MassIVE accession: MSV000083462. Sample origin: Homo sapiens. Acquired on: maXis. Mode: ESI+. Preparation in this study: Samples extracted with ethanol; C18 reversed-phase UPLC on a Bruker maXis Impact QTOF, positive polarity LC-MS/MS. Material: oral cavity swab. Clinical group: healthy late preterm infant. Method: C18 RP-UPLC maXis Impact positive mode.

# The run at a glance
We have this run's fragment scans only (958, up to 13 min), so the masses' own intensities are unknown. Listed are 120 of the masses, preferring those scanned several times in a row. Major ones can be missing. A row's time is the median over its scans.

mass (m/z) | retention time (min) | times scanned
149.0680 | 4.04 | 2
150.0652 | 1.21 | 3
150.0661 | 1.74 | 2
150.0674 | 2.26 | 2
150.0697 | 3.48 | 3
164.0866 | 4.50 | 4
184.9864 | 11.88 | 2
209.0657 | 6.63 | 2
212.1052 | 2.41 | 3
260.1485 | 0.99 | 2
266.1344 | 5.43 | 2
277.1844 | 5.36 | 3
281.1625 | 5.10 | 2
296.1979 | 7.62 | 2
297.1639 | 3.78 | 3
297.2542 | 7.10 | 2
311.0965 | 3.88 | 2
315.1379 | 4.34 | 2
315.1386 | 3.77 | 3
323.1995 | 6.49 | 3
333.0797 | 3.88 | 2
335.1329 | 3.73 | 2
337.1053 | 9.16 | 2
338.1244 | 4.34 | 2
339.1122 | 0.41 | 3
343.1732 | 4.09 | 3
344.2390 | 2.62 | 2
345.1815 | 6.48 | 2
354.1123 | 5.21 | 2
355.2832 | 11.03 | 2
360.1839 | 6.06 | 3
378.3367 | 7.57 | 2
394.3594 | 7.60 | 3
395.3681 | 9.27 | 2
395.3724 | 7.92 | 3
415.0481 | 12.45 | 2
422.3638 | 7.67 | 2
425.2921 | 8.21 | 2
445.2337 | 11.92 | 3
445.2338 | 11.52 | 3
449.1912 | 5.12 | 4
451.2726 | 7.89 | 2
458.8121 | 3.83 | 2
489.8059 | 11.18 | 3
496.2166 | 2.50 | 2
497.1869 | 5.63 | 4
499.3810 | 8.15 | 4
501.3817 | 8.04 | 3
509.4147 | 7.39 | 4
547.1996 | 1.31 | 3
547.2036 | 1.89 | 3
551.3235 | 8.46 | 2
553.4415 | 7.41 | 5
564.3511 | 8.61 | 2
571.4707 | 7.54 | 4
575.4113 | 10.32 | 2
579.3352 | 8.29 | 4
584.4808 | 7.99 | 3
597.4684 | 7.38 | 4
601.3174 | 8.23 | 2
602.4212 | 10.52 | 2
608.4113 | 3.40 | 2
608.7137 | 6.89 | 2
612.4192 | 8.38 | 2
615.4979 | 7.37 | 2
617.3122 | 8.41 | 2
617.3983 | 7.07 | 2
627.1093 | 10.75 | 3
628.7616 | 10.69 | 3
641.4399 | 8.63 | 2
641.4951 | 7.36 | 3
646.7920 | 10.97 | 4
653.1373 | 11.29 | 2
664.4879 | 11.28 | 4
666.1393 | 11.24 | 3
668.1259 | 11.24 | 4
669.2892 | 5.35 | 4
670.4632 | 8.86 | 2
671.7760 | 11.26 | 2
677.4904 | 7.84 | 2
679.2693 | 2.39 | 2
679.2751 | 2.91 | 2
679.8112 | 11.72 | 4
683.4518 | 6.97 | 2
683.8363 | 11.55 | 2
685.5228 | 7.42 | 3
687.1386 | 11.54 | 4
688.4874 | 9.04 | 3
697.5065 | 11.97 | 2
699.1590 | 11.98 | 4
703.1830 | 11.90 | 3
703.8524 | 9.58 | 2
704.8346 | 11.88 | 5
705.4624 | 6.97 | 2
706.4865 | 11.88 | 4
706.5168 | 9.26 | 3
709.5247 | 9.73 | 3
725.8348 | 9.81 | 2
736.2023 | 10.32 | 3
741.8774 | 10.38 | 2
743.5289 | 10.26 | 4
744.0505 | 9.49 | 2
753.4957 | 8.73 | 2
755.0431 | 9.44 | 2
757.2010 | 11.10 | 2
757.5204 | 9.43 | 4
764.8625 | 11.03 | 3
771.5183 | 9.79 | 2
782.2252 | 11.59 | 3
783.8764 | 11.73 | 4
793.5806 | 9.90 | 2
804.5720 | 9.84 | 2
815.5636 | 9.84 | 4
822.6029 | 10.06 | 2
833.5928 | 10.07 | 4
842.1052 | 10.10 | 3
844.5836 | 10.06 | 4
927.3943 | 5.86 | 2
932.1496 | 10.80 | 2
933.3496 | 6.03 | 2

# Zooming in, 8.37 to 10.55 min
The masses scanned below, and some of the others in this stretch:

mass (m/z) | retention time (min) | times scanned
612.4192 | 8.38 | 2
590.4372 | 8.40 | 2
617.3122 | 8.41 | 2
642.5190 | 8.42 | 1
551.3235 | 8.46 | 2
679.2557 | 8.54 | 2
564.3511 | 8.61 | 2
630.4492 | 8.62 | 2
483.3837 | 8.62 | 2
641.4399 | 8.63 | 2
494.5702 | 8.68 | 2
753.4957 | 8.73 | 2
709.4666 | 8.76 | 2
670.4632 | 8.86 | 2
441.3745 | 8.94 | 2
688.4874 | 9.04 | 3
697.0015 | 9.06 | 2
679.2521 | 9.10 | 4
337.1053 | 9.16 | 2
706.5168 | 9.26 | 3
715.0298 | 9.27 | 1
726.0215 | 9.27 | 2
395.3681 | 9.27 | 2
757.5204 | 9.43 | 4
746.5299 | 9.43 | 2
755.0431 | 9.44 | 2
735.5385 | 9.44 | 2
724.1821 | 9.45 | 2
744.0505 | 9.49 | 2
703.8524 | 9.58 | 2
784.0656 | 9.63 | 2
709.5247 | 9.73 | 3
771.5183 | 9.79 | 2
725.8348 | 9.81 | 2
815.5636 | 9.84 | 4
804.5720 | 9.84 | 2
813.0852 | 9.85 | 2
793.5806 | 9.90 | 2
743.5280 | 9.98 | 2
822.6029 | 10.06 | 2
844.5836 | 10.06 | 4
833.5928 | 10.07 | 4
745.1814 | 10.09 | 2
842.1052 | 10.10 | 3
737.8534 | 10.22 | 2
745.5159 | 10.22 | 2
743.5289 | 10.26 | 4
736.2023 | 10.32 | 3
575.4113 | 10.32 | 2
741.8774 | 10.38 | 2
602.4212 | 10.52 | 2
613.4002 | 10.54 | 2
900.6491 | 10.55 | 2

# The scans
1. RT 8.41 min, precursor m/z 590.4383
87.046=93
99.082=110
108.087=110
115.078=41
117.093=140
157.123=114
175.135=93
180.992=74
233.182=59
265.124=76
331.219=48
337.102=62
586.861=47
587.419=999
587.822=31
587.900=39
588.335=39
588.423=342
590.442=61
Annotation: By mass alone: 117.093 C6H13O2+, 87.046 C4H7O2+.

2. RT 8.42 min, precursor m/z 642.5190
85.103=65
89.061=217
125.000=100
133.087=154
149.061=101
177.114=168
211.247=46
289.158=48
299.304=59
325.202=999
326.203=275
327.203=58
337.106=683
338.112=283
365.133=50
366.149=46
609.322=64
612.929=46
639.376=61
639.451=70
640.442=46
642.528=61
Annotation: By mass alone: 89.061 C4H9O2+, 85.103 C6H13+.

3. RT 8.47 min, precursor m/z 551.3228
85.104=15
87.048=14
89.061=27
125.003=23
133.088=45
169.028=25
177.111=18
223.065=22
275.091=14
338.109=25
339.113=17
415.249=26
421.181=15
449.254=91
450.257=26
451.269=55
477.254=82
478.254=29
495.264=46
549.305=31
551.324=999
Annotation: Tentative composition C33H44FN2O4+. This scan alone may not settle the call.
Peaks: 339.113: C19H16FN2O3+; 415.249: C29H32FO+ (C4H12N2O3 lost); 421.181: C26H26FO4+ (C7H18N2 lost); 477.254: C29H34FN2O3+ (C4H10O lost); 495.264: C29H36FN2O4+ (C4H8 lost); 551.324: C33H44FN2O4+ (precursor)
Structure candidates for C33H43FN2O4 [M+H]+, most likely first: Cc1nc2c(cc(C3CCC(C)(C)CC3)n2C)c(-c2cc(F)c3c(c2C)CCCO3)c1C(OC(C)(C)C)C(=O)O 0.27; something else 0.73

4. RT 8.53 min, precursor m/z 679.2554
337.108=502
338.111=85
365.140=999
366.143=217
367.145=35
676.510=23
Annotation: Formula candidates: C33H43O15+, score 0.14; C40H39O10+, score 0.09.

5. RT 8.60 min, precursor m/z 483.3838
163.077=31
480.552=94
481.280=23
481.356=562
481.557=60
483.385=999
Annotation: Tentative composition C30H52NaO3+. This scan alone may not settle the call.

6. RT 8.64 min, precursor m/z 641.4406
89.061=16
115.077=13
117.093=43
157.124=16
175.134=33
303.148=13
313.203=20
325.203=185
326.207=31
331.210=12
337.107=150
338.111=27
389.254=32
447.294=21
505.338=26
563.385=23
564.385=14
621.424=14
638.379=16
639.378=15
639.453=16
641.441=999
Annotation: By mass alone: 117.093 C6H13O2+, 89.061 C4H9O2+.

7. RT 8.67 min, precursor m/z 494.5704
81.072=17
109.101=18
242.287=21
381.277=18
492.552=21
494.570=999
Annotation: The ion is C34H72N+. This scan alone may not settle the call.

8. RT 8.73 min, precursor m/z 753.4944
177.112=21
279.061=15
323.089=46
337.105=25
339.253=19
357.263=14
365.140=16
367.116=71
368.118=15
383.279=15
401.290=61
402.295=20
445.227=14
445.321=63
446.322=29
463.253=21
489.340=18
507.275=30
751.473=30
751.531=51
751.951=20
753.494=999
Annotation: Formula candidates: C45H69O9+, score 0.13.

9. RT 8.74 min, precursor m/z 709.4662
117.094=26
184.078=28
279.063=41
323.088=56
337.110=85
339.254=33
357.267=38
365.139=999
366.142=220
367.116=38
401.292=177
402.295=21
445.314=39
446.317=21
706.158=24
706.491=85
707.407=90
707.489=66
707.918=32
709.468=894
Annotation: Formula candidates: C43H65O8+, score 0.18.

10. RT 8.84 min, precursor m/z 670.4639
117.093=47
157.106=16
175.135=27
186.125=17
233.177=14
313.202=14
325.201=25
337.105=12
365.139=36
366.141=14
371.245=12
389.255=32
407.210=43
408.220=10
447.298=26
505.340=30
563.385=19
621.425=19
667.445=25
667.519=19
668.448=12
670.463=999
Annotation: By mass alone: 117.093 C6H13O2+.

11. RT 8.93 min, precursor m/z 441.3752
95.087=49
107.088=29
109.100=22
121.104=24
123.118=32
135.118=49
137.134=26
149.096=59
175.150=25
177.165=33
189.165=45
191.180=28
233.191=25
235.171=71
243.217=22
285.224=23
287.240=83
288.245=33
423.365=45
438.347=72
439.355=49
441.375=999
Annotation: Tentative composition C30H49O2+. This scan alone may not settle the call.
Peaks: 95.087: C7H11+; 109.100: C8H13+; 123.118: C9H15+; 135.118: C10H15+; 137.134: C10H17+; 149.096: C10H13O+; 175.150: C13H19+; 177.165: C13H21+; 189.165: C14H21+; 191.180: C14H23+; 233.191: C16H25O+; 235.171: C15H23O2+; 285.224: C20H29O+ (C10H20O lost); 287.240: C20H31O+ (C10H18O lost); 423.365: C30H47O+ (H2O lost); 441.375: C30H49O2+ (precursor)
Structure candidates for C30H48O2 [M+H]+, most likely first: 11-oxo-alpha-amyrin, CC1CCC2(C)CCC3(C)C(=CC(=O)C4C5(C)CCC(O)C(C)(C)C5CCC43C)C2C1C 0.11; 11-oxo-beta-amyrin, CC1(C)CCC2(C)CCC3(C)C(=CC(=O)C4C5(C)CCC(O)C(C)(C)C5CCC43C)C2C1 0.09; something else 0.80

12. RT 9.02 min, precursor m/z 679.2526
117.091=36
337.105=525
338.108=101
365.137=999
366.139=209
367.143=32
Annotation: Formula candidates: C40H39O10+, score 0.14.

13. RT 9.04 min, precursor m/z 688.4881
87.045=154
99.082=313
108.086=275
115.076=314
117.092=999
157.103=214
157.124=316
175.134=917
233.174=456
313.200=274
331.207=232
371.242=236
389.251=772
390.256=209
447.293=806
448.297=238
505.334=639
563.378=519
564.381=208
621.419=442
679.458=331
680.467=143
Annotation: Formula candidates: C37H71NO8P+, score 0.09. By mass alone: 157.124 C9H17O2+, 87.045 C4H7O2+.

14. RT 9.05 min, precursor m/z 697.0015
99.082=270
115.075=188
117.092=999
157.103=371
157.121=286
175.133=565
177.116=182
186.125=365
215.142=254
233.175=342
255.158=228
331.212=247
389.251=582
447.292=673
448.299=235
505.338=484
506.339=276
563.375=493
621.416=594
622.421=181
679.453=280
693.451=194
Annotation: By mass alone: 99.082 C6H11O+.

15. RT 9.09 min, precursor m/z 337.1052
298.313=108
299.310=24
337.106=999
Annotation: Tentative composition C18H18NaO5+. This scan alone may not settle the call.

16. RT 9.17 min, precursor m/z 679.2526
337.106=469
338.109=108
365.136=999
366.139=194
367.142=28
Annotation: Formula candidates: C40H39O10+, score 0.20.

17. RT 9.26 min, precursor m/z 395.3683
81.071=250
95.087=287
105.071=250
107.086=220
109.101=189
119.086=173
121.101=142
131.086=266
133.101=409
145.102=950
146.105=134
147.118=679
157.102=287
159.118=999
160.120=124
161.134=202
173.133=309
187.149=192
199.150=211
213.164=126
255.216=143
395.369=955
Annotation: Tentative composition C29H47+.
Peaks: 81.071: C6H9+; 95.087: C7H11+; 105.071: C8H9+; 107.086: C8H11+; 109.101: C8H13+; 119.086: C9H11+; 121.101: C9H13+; 131.086: C10H11+; 133.101: C10H13+; 145.102: C11H13+; 147.118: C11H15+; 157.102: C12H13+; 159.118: C12H15+; 161.134: C12H17+; 173.133: C13H17+; 187.149: C14H19+; 199.150: C15H19+ (C14H28 lost); 213.164: C16H21+ (C13H26 lost); 395.369: C29H47+ (precursor)
Structure candidates, most likely first: Ikshusterol, CCC(CCC(C)C1CCC2C3C(O)C=C4CC(O)CCC4(C)C3CCC12C)C(C)C as [M+H-2H2O]+ 0.19; Stigmast-4-ene-3,6-diol, CCC(CCC(C)C1CCC2C3CC(O)C4=CC(O)CCC4(C)C3CCC12C)C(C)C as [M+H-2H2O]+ 0.04; CCC(CCC(C)C1CCC2C3C=CC4=CC=CCC4(C)C3CCC12C)C(C)C as [M+H]+ 0.04; something else 0.73

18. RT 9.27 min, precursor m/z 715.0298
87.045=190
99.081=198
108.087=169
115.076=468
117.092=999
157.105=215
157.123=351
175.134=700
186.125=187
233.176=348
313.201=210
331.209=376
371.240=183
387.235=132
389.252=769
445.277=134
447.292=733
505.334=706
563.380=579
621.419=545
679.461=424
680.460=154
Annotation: By mass alone: 87.045 C4H7O2+.

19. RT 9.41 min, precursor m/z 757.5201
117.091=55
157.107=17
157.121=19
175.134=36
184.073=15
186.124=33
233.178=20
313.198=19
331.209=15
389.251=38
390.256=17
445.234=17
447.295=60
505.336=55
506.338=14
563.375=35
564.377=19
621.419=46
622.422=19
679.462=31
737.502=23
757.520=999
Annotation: Tentative composition C42H75N2NaO6P+. Another ion of the same compound would help confirm this.
Peaks: 117.091: C6H13O2+; 157.121: C9H17O2+; 175.134: C9H19O3+; 186.124: C11H17NNa+; 757.520: C42H75N2NaO6P+ (precursor)

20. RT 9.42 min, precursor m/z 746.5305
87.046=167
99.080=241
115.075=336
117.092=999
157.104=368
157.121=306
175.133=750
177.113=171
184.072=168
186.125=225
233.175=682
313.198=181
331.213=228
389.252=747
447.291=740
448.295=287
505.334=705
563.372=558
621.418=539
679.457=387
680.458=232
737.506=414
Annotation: Formula candidates: C40H77NO9P+, score 0.15. By mass alone: 87.046 C4H7O2+.

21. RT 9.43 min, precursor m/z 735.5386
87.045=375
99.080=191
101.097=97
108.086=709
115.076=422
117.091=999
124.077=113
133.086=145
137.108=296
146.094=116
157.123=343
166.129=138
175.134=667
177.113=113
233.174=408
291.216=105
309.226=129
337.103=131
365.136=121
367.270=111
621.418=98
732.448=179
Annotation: Tentative composition C42H76N2O6P+. This scan alone may not settle the call.
Peaks: 87.045: C4H7O2+; 99.080: C6H11O+; 101.097: C6H13O+; 115.076: C6H11O2+; 117.091: C6H13O2+; 124.077: C7H10NO+; 157.123: C9H17O2+; 175.134: C9H19O3+; 367.270: C17H40N2O4P+

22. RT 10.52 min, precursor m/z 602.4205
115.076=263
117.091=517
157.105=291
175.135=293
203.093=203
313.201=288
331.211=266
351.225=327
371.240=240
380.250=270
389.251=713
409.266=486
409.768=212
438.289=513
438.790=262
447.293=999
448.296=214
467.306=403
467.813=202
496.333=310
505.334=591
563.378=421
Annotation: Formula candidates: C39H56NO4+, score 0.29.

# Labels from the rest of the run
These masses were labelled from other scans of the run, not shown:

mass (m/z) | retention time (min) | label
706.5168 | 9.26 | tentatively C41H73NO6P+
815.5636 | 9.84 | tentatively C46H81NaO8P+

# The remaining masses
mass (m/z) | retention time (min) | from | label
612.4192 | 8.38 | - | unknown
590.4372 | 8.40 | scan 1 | unknown
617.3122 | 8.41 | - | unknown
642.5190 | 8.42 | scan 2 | unknown
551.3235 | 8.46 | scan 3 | tentatively C33H44FN2O4+
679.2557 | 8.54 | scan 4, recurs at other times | unknown (perhaps background, or a peak's tail)
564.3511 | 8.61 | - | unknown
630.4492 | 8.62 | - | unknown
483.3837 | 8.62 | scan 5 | tentatively C30H52NaO3+
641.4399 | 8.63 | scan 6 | unknown
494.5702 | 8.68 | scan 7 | probably C34H72N+
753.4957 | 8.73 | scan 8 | unknown
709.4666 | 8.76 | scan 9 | unknown
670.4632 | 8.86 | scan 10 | unknown
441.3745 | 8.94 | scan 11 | tentatively C30H49O2+
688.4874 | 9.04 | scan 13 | unknown
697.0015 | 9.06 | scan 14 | unknown
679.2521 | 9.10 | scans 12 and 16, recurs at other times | unknown (perhaps background, or a peak's tail)
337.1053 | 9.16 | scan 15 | tentatively C18H18NaO5+
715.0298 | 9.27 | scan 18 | unknown
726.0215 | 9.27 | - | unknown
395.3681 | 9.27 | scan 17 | tentatively C29H47+
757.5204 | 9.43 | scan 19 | tentatively C42H75N2NaO6P+
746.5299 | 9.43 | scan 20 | unknown
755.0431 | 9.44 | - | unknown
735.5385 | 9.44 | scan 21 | tentatively C42H76N2O6P+
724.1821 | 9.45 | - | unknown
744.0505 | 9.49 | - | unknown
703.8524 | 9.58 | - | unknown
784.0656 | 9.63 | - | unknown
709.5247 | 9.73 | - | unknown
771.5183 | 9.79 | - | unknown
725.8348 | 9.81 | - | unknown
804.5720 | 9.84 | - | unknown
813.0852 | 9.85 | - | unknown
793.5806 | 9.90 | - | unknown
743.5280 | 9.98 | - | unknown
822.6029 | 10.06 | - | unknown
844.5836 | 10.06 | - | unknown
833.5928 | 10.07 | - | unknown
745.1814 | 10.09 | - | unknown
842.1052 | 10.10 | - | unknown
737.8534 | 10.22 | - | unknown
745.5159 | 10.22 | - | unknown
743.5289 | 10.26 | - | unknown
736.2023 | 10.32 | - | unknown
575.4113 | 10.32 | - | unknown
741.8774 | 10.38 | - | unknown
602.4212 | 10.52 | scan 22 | unknown
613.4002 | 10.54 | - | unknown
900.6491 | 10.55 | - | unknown